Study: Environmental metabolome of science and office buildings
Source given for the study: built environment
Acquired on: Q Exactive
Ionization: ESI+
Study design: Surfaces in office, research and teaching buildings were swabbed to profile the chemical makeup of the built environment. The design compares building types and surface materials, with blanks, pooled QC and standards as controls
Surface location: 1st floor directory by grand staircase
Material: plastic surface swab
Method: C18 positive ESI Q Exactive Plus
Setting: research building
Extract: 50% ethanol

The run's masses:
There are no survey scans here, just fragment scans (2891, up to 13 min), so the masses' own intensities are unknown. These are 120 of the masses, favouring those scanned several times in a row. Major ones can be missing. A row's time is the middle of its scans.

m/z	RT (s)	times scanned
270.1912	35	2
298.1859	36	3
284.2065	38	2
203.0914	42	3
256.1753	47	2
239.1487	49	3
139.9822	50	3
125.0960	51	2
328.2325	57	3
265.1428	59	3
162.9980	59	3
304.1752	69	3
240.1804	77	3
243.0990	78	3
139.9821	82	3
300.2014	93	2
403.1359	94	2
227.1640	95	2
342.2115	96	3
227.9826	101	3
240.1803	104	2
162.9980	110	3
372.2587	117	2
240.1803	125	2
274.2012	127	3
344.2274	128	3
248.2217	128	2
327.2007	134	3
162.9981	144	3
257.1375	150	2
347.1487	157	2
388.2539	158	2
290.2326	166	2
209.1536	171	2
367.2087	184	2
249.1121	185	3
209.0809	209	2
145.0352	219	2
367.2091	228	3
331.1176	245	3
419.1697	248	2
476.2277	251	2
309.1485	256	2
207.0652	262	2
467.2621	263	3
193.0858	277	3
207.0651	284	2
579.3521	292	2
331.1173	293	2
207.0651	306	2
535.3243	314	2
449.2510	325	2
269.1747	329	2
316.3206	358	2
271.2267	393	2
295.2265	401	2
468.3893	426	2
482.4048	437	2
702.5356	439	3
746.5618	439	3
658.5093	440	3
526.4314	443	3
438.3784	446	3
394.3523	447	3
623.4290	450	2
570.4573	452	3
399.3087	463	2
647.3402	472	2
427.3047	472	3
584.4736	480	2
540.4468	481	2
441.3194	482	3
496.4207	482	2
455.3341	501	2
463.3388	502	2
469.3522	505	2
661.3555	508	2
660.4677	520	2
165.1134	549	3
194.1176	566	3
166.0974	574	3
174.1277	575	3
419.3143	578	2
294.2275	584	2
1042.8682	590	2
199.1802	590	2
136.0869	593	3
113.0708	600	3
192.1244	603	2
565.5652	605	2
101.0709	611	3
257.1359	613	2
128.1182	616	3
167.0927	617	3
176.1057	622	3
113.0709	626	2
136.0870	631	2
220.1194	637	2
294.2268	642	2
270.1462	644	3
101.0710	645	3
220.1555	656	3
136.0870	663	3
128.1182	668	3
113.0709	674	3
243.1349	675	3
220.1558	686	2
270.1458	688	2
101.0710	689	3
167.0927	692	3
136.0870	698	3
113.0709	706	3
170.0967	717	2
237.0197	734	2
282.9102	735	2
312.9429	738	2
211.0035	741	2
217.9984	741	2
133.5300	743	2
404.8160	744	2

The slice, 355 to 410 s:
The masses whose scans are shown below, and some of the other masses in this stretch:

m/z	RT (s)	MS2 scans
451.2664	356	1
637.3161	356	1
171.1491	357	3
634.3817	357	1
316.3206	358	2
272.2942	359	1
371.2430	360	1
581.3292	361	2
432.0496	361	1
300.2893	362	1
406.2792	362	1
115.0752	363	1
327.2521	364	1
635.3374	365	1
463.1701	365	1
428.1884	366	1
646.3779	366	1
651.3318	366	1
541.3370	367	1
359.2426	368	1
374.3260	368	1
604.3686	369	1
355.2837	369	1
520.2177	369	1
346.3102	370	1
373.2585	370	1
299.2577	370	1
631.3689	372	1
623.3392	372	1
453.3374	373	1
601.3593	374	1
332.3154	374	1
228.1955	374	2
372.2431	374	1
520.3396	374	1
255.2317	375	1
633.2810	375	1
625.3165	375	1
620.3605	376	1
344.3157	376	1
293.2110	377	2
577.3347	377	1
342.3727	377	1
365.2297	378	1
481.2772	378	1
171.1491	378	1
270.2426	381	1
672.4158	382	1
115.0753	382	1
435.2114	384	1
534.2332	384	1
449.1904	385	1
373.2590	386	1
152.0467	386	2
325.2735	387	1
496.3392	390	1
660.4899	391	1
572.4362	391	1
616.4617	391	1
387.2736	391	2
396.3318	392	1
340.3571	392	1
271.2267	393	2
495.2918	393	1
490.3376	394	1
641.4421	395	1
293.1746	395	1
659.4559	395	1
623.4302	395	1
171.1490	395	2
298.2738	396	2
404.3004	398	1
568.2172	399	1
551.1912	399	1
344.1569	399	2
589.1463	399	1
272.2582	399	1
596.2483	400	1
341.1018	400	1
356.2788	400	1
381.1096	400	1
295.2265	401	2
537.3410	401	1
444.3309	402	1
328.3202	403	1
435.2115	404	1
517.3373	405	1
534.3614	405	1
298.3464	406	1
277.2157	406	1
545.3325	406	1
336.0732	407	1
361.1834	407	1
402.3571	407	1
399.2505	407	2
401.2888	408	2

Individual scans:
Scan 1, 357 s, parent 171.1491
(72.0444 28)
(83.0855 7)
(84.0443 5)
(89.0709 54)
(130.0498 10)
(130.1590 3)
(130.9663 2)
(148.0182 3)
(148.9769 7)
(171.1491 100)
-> Ion C9H19N2O+, likely [M+H]+ of C9H18N2O; structure open.
Candidates for C9H18N2O [M+H]+, with the chance of each:
  0.14 3-Cyclohexyl-1,1-dimethylurea, CN(C)C(=O)NC1CCCCC1
  0.86 something else
Fragment ions:
  72.0444: C3H6NO+
  83.0855: C6H11+
  84.0443: C4H6NO+
  89.0709: C3H9N2O+
  171.1491: precursor

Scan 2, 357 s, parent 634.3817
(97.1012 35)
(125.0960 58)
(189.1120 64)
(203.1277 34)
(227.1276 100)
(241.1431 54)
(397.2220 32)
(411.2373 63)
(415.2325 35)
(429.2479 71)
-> Ion formula probably C31H56NO12+.
Fragment ions:
  97.1012: C7H13+
  125.0960: C8H13O+
  189.1120: C9H17O4+
  203.1277: C10H19O4+
  227.1276: C12H19O4+
  241.1431: C13H21O4+
  397.2220: C21H33O7+
  411.2373: C22H35O7+
  415.2325: C21H35O8+
  429.2479: C22H37O8+

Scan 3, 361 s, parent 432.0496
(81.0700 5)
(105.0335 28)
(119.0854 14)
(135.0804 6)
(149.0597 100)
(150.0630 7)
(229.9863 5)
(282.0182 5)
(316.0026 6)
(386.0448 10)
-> Formula only (level 4): ion C18H14N3O8S+; adduct uncertain.
Fragment ions:
  105.0335: C7H5O+
  149.0597: C9H9O2+
  229.9863: C6H4N3O5S+
  282.0182: C10H8N3O5S+
  386.0448: C17H12N3O6S+

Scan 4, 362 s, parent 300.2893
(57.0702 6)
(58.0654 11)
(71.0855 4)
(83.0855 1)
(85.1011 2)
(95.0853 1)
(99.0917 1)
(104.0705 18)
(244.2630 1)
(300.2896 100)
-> Composition C18H38NO2+; not identified further.
Candidates, with the chance of each:
  0.06 laurcetium, CCCCCCCCCCCC[N+](C)(C)CC(=O)OCC as [M]+
  0.04 carboxymethyl-dimethyl-tetradecylazanium, CCCCCCCCCCCCCC[N+](C)(C)CC(=O)O as [M+H]+
  0.90 something else
Fragment ions:
  57.0702: C4H9+
  58.0654: C3H8N+
  71.0855: C5H11+
  83.0855: C6H11+
  85.1011: C6H13+
  95.0853: C7H11+
  104.0705: C4H10NO2+
  244.2630: C15H34NO+
  300.2896: precursor

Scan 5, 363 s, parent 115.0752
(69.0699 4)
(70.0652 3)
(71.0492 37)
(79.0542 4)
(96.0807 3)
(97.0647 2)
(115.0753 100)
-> Composition C6H11O2+; not identified further.
Fragment ions:
  69.0699: C5H9+
  71.0492: C4H7O+
  79.0542: C6H7+
  97.0647: C6H9O+
  115.0753: precursor

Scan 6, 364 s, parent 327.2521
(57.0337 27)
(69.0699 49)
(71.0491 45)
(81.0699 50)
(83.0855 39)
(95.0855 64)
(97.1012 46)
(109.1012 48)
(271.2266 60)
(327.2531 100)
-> Composition C19H35O4+; not identified further.
Fragment ions:
  57.0337: C3H5O+
  69.0699: C5H9+
  71.0491: C4H7O+
  81.0699: C6H9+
  83.0855: C6H11+
  95.0855: C7H11+
  97.1012: C7H13+
  109.1012: C8H13+
  271.2266: C16H31O3+
  327.2531: precursor

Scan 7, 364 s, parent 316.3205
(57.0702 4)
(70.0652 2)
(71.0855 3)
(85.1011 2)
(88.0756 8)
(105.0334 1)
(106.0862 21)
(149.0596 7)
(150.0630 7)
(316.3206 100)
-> Composition C19H42NO2+; not identified further.
Fragment ions:
  57.0702: C4H9+
  71.0855: C5H11+
  85.1011: C6H13+
  316.3206: precursor

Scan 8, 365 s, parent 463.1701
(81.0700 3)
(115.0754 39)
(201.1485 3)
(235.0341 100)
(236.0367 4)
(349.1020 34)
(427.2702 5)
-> Ion formula probably C18H33NaO10P+.
Fragment ions:
  115.0754: C6H11O2+
  235.0341: C6H13NaO6P+
  349.1020: C12H23NaO8P+

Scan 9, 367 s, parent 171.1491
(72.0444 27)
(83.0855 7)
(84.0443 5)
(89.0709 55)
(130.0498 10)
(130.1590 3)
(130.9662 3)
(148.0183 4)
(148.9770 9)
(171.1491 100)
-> Ion C9H19N2O+, likely [M+H]+ of C9H18N2O; structure open.
Candidates for C9H18N2O [M+H]+, with the chance of each:
  0.14 3-Cyclohexyl-1,1-dimethylurea, CN(C)C(=O)NC1CCCCC1
  0.86 something else
Fragment ions:
  72.0444: C3H6NO+
  83.0855: C6H11+
  84.0443: C4H6NO+
  89.0709: C3H9N2O+
  171.1491: precursor

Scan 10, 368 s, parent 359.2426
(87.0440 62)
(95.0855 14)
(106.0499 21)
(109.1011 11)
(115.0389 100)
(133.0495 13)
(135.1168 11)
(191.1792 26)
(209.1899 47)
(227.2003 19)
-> Ion C19H35O6+, likely [M+H]+ of C19H34O6; structure open.
Fragment ions:
  87.0440: C4H7O2+
  95.0855: C7H11+
  109.1011: C8H13+
  115.0389: C5H7O3+
  133.0495: C5H9O4+
  135.1168: C10H15+
  191.1792: C14H23+
  209.1899: C14H25O+
  227.2003: C14H27O2+

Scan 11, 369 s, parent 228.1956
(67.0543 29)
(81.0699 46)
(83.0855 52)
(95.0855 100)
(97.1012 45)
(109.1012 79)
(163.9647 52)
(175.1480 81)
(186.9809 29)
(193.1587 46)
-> Composition C13H26NO2+; not identified further.
Fragment ions:
  67.0543: C5H7+
  81.0699: C6H9+
  83.0855: C6H11+
  95.0855: C7H11+
  97.1012: C7H13+
  109.1012: C8H13+
  175.1480: C13H19+
  193.1587: C13H21O+

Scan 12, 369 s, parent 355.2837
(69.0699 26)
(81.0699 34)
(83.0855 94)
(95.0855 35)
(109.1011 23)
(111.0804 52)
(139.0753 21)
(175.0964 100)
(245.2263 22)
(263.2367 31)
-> Ion C21H39O4+, likely [M+H]+ of C21H38O4; structure open. Class: Fatty Acyls.
Fragment ions:
  69.0699: C5H9+
  81.0699: C6H9+
  83.0855: C6H11+
  95.0855: C7H11+
  109.1011: C8H13+
  111.0804: C7H11O+
  139.0753: C8H11O2+
  175.0964: C8H15O4+
  245.2263: C18H29+
  263.2367: C18H31O+

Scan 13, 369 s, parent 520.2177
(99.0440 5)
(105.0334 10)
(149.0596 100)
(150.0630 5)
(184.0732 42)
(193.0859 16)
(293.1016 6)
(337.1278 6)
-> Ion C26H34NO10+; neutral C26H30O10, RDBE 12; structure open.
Fragment ions:
  99.0440: C5H7O2+
  105.0334: C7H5O+
  149.0596: C9H9O2+
  193.0859: C11H13O3+
  293.1016: C15H17O6+
  337.1278: C17H21O7+

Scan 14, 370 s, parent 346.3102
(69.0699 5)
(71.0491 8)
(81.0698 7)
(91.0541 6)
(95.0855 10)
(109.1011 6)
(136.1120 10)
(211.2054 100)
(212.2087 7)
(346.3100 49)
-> Ion C23H40NO+, likely [M]+ of C23H40NO; structure open. Class: Benzene and substituted derivatives.
Candidates for C23H40NO [M]+, with the chance of each:
  0.17 CCCCCCCCCCC(=O)CCC[N+](C)(C)Cc1ccccc1 (in silico)
  0.83 something else
Fragment ions:
  69.0699: C5H9+
  71.0491: C4H7O+
  81.0698: C6H9+
  91.0541: C7H7+
  95.0855: C7H11+
  109.1011: C8H13+
  136.1120: C9H14N+
  211.2054: C14H27O+
  346.3100: precursor

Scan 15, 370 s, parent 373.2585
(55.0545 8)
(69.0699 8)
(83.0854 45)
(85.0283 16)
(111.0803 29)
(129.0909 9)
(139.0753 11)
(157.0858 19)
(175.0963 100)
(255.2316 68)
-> Ion C20H37O6+, likely [M+H]+ of C20H36O6; structure open. Class: Fatty Acyls.
Candidates for C20H36O6 [M+H]+, with the chance of each:
  0.09 O=C(O)CCCCCCCCCCCOC(=O)CCCCCCC(=O)O (in silico)
  0.03 CCCCCCCCCCC(OC(=O)CCCCCCC(=O)O)C(=O)O (in silico)
  0.88 something else
Fragment ions:
  55.0545: C4H7+
  69.0699: C5H9+
  83.0854: C6H11+
  85.0283: C4H5O2+
  111.0803: C7H11O+
  129.0909: C7H13O2+
  139.0753: C8H11O2+
  157.0858: C8H13O3+
  175.0963: C8H15O4+
  255.2316: C16H31O2+

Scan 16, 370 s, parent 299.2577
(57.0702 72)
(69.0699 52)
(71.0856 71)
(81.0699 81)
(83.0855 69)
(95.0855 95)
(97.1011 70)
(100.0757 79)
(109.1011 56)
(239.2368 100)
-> Composition C18H35O3+; not identified further.
Candidates for C18H34O3 [M+H]+, with the chance of each:
  0.08 FA 18:1+1O, CCCCCCCCC1OC1CCCCCCCC(=O)O
  0.03 9-Oxooctadecanoic acid, CCCCCCCCCC(=O)CCCCCCCC(=O)O
  0.89 something else
Fragment ions:
  57.0702: C4H9+
  69.0699: C5H9+
  71.0856: C5H11+
  81.0699: C6H9+
  83.0855: C6H11+
  95.0855: C7H11+
  97.1011: C7H13+
  109.1011: C8H13+
  239.2368: C16H31O+

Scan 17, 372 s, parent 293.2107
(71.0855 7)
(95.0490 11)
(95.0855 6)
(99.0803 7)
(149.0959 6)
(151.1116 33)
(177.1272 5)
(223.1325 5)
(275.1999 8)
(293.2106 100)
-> Composition C18H29O3+; not identified further.
Fragment ions:
  71.0855: C5H11+
  95.0490: C6H7O+
  95.0855: C7H11+
  99.0803: C6H11O+
  149.0959: C10H13O+
  151.1116: C10H15O+
  177.1272: C12H17O+
  223.1325: C13H19O3+
  275.1999: C18H27O2+
  293.2106: precursor

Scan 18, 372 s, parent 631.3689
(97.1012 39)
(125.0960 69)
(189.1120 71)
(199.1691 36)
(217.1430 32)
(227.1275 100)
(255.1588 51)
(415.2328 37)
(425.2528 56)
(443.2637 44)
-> Composition C32H55O12+; not identified further. Class: Glycerolipids.
Fragment ions:
  97.1012: C7H13+
  125.0960: C8H13O+
  189.1120: C9H17O4+
  199.1691: C12H23O2+
  217.1430: C11H21O4+
  227.1275: C12H19O4+
  255.1588: C14H23O4+
  415.2328: C21H35O8+
  425.2528: C23H37O7+
  443.2637: C23H39O8+

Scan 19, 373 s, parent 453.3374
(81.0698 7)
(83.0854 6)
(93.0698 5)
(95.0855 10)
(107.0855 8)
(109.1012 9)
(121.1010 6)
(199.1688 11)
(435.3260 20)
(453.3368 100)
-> Composition C30H45O3+; not identified further.
Fragment ions:
  81.0698: C6H9+
  83.0854: C6H11+
  93.0698: C7H9+
  95.0855: C7H11+
  107.0855: C8H11+
  109.1012: C8H13+
  121.1010: C9H13+
  199.1688: C12H23O2+
  435.3260: C30H43O2+
  453.3368: precursor

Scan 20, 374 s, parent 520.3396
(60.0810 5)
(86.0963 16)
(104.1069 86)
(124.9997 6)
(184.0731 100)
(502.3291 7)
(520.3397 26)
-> lysophosphatidylcholine; LPC 18:2; C26H50NO7P; [M+H]+. The chain is known only by its carbons and double bonds.
Fragment ions:
  60.0810: C3H10N+
  86.0963: C5H12N+
  104.1069: C5H14NO+
  124.9997: C2H6O4P+
  184.0731: C5H15NO4P+
  502.3291: C26H49NO6P+
  520.3397: precursor

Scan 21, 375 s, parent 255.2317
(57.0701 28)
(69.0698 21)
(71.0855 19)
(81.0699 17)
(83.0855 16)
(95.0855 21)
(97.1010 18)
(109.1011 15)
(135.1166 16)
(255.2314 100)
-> Composition C16H31O2+; not identified further. Class: Fatty Acyls.
Fragment ions:
  57.0701: C4H9+
  69.0698: C5H9+
  71.0855: C5H11+
  81.0699: C6H9+
  83.0855: C6H11+
  95.0855: C7H11+
  97.1010: C7H13+
  109.1011: C8H13+
  135.1166: C10H15+
  255.2314: precursor

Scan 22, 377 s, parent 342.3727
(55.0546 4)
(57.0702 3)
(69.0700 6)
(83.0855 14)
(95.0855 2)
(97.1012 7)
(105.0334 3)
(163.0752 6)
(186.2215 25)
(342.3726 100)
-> Composition C22H48NO+; not identified further.
Fragment ions:
  55.0546: C4H7+
  57.0702: C4H9+
  69.0700: C5H9+
  83.0855: C6H11+
  95.0855: C7H11+
  97.1012: C7H13+
  186.2215: C12H28N+
  342.3726: precursor

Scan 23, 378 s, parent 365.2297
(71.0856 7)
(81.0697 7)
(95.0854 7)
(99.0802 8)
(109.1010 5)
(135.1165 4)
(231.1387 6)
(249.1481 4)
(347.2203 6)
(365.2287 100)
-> Composition C19H34NaO5+; not identified further. Another ion of the same compound would help confirm this.
Fragment ions:
  71.0856: C5H11+
  81.0697: C6H9+
  95.0854: C7H11+
  99.0802: C6H11O+
  109.1010: C8H13+
  135.1165: C10H15+
  365.2287: precursor

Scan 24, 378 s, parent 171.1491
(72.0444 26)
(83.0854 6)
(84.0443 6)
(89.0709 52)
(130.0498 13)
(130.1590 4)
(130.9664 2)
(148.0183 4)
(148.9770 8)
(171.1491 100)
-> Ion C9H19N2O+, likely [M+H]+ of C9H18N2O; structure open.
Candidates for C9H18N2O [M+H]+, with the chance of each:
  0.14 3-Cyclohexyl-1,1-dimethylurea, CN(C)C(=O)NC1CCCCC1
  0.86 something else
Fragment ions:
  72.0444: C3H6NO+
  83.0854: C6H11+
  84.0443: C4H6NO+
  89.0709: C3H9N2O+
  171.1491: precursor

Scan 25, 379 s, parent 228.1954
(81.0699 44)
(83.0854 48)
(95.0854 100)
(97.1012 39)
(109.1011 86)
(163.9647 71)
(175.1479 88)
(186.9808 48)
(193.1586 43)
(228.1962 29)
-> Composition C13H26NO2+; not identified further.
Fragment ions:
  81.0699: C6H9+
  83.0854: C6H11+
  95.0854: C7H11+
  97.1012: C7H13+
  109.1011: C8H13+
  175.1479: C13H19+
  193.1586: C13H21O+
  228.1962: precursor

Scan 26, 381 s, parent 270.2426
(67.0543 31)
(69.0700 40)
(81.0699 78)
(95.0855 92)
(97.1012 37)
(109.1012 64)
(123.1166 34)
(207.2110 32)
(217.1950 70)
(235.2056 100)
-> Composition C16H32NO2+; not identified further.
Fragment ions:
  67.0543: C5H7+
  69.0700: C5H9+
  81.0699: C6H9+
  95.0855: C7H11+
  97.1012: C7H13+
  109.1012: C8H13+
  123.1166: C9H15+
  207.2110: C15H27+
  217.1950: C16H25+
  235.2056: C16H27O+

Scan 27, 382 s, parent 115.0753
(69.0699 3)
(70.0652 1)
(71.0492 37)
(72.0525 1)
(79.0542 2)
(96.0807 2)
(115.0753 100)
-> Composition C6H11O2+; not identified further.
Fragment ions:
  69.0699: C5H9+
  71.0492: C4H7O+
  79.0542: C6H7+
  115.0753: precursor

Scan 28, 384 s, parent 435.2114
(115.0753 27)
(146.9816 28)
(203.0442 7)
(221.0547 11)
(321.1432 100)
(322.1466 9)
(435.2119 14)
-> Ion C18H37NaO8P+, likely [M+Na]+ of C18H37O8P; structure open. Class: Organic phosphoric acids and derivatives.
Candidates for C18H37O8P [M+Na]+, with the chance of each:
  0.11 bis(2-butoxyethyl) 2-(4-oxobutoxy)ethyl phosphate, CCCCOCCOP(=O)(OCCOCCCC)OCCOCCCC=O
  0.08 CCCCOCCOP(=O)(OCCOCCCC)OCCOC(=O)CCC (in silico)
  0.03 CCCCOCCOP(=O)(OCCOCCCC)OCCOC(=O)C(C)C (in silico)
  0.78 something else
Fragment ions:
  115.0753: C6H11O2+
  146.9816: C2H5NaO4P+
  203.0442: C6H13NaO4P+
  221.0547: C6H15NaO5P+
  321.1432: C12H27NaO6P+
  435.2119: precursor

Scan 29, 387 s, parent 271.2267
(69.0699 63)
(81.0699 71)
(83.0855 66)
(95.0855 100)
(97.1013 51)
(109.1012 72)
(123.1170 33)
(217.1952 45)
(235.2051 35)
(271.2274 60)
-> Ion C16H31O3+, likely [M+H]+ of C16H30O3; structure open. Class: Fatty Acyls.
Fragment ions:
  69.0699: C5H9+
  81.0699: C6H9+
  83.0855: C6H11+
  95.0855: C7H11+
  97.1013: C7H13+
  109.1012: C8H13+
  123.1170: C9H15+
  217.1952: C16H25+
  235.2051: C16H27O+
  271.2274: precursor

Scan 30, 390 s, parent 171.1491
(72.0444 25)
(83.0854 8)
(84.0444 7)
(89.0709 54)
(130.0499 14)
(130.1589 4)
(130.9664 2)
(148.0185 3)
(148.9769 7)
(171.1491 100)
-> Ion C9H19N2O+, likely [M+H]+ of C9H18N2O; structure open.
Candidates for C9H18N2O [M+H]+, with the chance of each:
  0.14 3-Cyclohexyl-1,1-dimethylurea, CN(C)C(=O)NC1CCCCC1
  0.86 something else
Fragment ions:
  72.0444: C3H6NO+
  83.0854: C6H11+
  84.0444: C4H6NO+
  89.0709: C3H9N2O+
  171.1491: precursor

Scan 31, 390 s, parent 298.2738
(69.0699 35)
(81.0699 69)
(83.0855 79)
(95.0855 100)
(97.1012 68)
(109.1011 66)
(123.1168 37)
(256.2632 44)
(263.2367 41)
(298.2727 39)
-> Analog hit: FA 18:1 amide | [M+H]+ | delta +15.9949 | +O. 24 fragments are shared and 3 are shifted. Likely C18H35NO2, observed as [M+H]+. The formula is firmer than the structure.
Fragment ions:
  69.0699: C5H9+
  81.0699: C6H9+
  83.0855: C6H11+
  95.0855: C7H11+
  97.1012: C7H13+
  109.1011: C8H13+
  123.1168: C9H15+
  256.2632: C16H34NO+
  263.2367: C18H31O+
  298.2727: precursor

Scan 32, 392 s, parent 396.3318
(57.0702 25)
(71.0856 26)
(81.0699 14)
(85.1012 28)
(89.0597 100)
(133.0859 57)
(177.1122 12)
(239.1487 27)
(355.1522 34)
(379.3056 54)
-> Ion C20H46NO6+, likely [M+NH4]+ of C20H42O6; structure open. Class: Organooxygen compounds.
Candidates for C20H42O6 [M+NH4]+, with the chance of each:
  0.52 2-[2-[2-[2-(2-decoxyethoxy)ethoxy]ethoxy]ethoxy]ethanol, CCCCCCCCCCOCCOCCOCCOCCOCCO
  0.06 CCCCC(C)CCCCOCCOCCOCCOCCOCCO
  0.05 CCCCCCC(C)CCOCCOCCOCCOCCOCCO
  0.04 CC(C)CCCCCCCOCCOCCOCCOCCOCCO
  0.04 CCCCCC(C)CCCOCCOCCOCCOCCOCCO
  0.29 something else
Fragment ions:
  57.0702: C4H9+
  71.0856: C5H11+
  81.0699: C6H9+
  85.1012: C6H13+
  89.0597: C4H9O2+
  133.0859: C6H13O3+
  177.1122: C8H17O4+
  239.1487: C10H23O6+
  379.3056: C20H43O6+

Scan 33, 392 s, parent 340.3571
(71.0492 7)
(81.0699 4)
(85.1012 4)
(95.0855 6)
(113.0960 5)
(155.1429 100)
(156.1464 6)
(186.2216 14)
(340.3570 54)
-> Composition C22H46NO+; not identified further.
Fragment ions:
  71.0492: C4H7O+
  85.1012: C6H13+
  95.0855: C7H11+
  113.0960: C7H13O+
  155.1429: C10H19O+
  186.2216: C12H28N+
  340.3570: precursor

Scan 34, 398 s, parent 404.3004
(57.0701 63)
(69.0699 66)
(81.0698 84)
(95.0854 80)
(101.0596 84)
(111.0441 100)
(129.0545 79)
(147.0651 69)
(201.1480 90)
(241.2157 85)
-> Ion C21H42NO6+, likely [M+NH4]+ of C21H38O6; structure open. Class: Fatty Acyls.
Fragment ions:
  57.0701: C4H9+
  69.0699: C5H9+
  81.0698: C6H9+
  95.0854: C7H11+
  101.0596: C5H9O2+
  111.0441: C6H7O2+
  129.0545: C6H9O3+
  147.0651: C6H11O4+
  201.1480: C11H21O3+
  241.2157: C15H29O2+

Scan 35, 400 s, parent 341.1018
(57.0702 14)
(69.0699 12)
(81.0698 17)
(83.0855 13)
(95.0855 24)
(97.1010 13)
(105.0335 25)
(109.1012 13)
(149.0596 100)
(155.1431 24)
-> Ion formula probably C19H17O6+.
Fragment ions:
  57.0702: C4H9+
  69.0699: C5H9+
  81.0698: C6H9+
  95.0855: C7H11+
  105.0335: C7H5O+
  149.0596: C9H9O2+

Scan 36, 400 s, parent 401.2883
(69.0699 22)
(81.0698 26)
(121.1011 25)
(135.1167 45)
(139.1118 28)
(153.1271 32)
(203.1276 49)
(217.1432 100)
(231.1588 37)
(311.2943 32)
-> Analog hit: 16-hydroxypalmitic acid | O=C(O)CCCCCCCCCCCCCCCO | [M+H-H2O]+ | delta +146.0579 | +C6H10O4. (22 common, 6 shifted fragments) Ion formula C22H41O6+. The link is tentative.
Fragment ions:
  69.0699: C5H9+
  81.0698: C6H9+
  121.1011: C9H13+
  135.1167: C10H15+
  139.1118: C9H15O+
  153.1271: C10H17O+
  203.1276: C10H19O4+
  217.1432: C11H21O4+
  231.1588: C12H23O4+

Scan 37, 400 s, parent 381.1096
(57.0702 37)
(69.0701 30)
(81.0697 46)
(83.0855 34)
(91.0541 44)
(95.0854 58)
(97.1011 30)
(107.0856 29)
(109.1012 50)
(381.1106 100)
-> Level 3: related to the [M+K]+ ion of 5-hydroxy-2,2-dimethyl-10-(2-methylbut-3-en-2-yl)pyrano[3,2-g]chromen-8-one, C=CC(C)(C)c1c2c(c(O)c3ccc(=O)oc13)C=CC(C)(C)O2, with +CH2O (+30.0106 Da). 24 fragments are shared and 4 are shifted. Ion C20H22KO5+, neutral C20H22O5. Treat the relationship as a lead only.
Fragment ions:
  57.0702: C4H9+
  69.0701: C5H9+
  81.0697: C6H9+
  83.0855: C6H11+
  91.0541: C7H7+
  95.0854: C7H11+
  97.1011: C7H13+
  107.0856: C8H11+
  109.1012: C8H13+
  381.1106: precursor

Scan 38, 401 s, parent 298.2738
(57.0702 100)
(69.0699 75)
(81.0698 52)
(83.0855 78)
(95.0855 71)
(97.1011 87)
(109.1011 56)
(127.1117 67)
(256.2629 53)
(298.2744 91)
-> Composition C18H36NO2+; not identified further.
Fragment ions:
  57.0702: C4H9+
  69.0699: C5H9+
  81.0698: C6H9+
  83.0855: C6H11+
  95.0855: C7H11+
  97.1011: C7H13+
  109.1011: C8H13+
  127.1117: C8H15O+
  256.2629: C16H34NO+
  298.2744: precursor

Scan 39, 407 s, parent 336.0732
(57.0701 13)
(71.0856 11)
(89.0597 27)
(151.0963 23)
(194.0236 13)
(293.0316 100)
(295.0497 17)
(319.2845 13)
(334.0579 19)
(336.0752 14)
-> Low-mass fragments fit 151.0963 C6H15O4+, 89.0597 C4H9O2+, 71.0856 C5H11+, 57.0701 C4H9+. Commonly read as 89.0597 (polyethylene glycol unit), though other structures fit. No confident formula. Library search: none.

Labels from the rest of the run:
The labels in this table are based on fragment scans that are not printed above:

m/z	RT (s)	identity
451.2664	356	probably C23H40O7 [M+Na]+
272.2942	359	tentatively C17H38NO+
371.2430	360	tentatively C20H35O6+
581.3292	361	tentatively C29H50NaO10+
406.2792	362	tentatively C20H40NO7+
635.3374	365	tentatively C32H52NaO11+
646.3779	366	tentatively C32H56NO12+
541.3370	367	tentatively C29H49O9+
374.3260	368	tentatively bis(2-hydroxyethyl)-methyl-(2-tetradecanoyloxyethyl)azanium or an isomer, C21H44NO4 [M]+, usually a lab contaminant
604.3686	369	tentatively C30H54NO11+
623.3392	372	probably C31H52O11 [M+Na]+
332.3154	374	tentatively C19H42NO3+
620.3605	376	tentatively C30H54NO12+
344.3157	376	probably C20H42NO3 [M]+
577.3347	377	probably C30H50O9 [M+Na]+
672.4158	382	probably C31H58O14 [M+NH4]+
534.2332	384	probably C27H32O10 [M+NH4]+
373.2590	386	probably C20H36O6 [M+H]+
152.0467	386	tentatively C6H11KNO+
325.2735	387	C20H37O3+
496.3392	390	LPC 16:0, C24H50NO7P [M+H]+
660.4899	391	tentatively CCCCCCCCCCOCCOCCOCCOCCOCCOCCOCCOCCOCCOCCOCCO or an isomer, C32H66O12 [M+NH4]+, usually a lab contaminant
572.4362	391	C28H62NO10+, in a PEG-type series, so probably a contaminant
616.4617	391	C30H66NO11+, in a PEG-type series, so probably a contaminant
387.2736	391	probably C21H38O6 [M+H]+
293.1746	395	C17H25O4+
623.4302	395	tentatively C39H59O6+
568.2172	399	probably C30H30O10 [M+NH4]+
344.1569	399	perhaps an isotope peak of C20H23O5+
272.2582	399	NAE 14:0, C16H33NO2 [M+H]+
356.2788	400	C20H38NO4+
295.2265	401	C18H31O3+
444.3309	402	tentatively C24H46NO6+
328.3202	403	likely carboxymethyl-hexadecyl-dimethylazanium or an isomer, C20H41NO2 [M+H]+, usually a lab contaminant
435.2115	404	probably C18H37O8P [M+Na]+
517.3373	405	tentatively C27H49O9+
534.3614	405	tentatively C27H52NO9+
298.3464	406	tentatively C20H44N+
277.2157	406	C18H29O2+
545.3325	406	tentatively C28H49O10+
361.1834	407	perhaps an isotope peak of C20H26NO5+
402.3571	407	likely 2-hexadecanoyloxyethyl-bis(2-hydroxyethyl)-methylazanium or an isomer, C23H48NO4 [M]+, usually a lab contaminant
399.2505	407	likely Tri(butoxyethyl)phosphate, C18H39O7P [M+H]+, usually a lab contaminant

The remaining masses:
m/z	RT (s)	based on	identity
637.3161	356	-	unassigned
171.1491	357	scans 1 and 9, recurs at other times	probably C9H18N2O [M+H]+ (perhaps background, or a peak's tail)
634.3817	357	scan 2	tentatively C31H56NO12+
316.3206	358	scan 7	C19H42NO2+
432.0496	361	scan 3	C18H14N3O8S+
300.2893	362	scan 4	C18H38NO2+
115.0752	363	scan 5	C6H11O2+
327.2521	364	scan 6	C19H35O4+
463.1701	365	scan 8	tentatively C18H33NaO10P+
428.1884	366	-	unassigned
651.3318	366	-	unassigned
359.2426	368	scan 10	probably C19H34O6 [M+H]+
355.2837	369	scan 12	probably C21H38O4 [M+H]+
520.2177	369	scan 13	C26H34NO10+
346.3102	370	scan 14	probably C23H40NO [M]+
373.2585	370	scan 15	probably C20H36O6 [M+H]+
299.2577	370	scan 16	C18H35O3+
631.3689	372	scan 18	C32H55O12+
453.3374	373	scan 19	C30H45O3+
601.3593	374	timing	probably [M+H]+ of the molecule that gives 623.3392 (C31H52O11)
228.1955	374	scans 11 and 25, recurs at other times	C13H26NO2+ (perhaps background, or a peak's tail)
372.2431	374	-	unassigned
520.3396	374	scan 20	LPC 18:2, C26H50NO7P [M+H]+
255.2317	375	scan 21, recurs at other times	C16H31O2+ (perhaps background, or a peak's tail)
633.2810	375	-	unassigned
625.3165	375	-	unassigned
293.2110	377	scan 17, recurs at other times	C18H29O3+ (perhaps background, or a peak's tail)
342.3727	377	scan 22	C22H48NO+
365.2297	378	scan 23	probably C19H34NaO5+
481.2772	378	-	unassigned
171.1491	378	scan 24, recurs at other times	probably C9H18N2O [M+H]+ (perhaps background, or a peak's tail)
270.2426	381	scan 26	C16H32NO2+
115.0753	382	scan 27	C6H11O2+
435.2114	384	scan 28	probably C18H37O8P [M+Na]+
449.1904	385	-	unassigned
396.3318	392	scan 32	probably C20H42O6 [M+NH4]+, in a PEG-type series, so probably a contaminant
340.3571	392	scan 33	C22H46NO+
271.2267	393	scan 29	probably C16H30O3 [M+H]+
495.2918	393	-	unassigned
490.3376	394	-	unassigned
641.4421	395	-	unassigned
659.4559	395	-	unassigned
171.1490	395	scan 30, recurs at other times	probably C9H18N2O [M+H]+ (perhaps background, or a peak's tail)
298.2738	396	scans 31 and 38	probably C18H35NO2 [M+H]+
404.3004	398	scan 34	probably C21H38O6 [M+NH4]+
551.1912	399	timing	probably [M+H]+ of the molecule that gives 568.2172 (C30H30O10)
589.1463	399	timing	probably [M+K]+ of the molecule that gives 568.2172 (C30H30O10)
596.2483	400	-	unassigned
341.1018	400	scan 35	tentatively C19H17O6+
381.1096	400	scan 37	probably C20H22O5 [M+K]+
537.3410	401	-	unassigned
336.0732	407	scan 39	unassigned
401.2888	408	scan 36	C22H41O6+

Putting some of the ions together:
- At 372 s, 2 masses probably come from one molecule, C31H52O11: 623.3392 [M+Na]+ and 601.3593 [M+H]+.
- At 399 s, 3 masses probably come from one molecule, C30H30O10: 568.2172 [M+NH4]+, 551.1912 [M+H]+ and 589.1463 [M+K]+.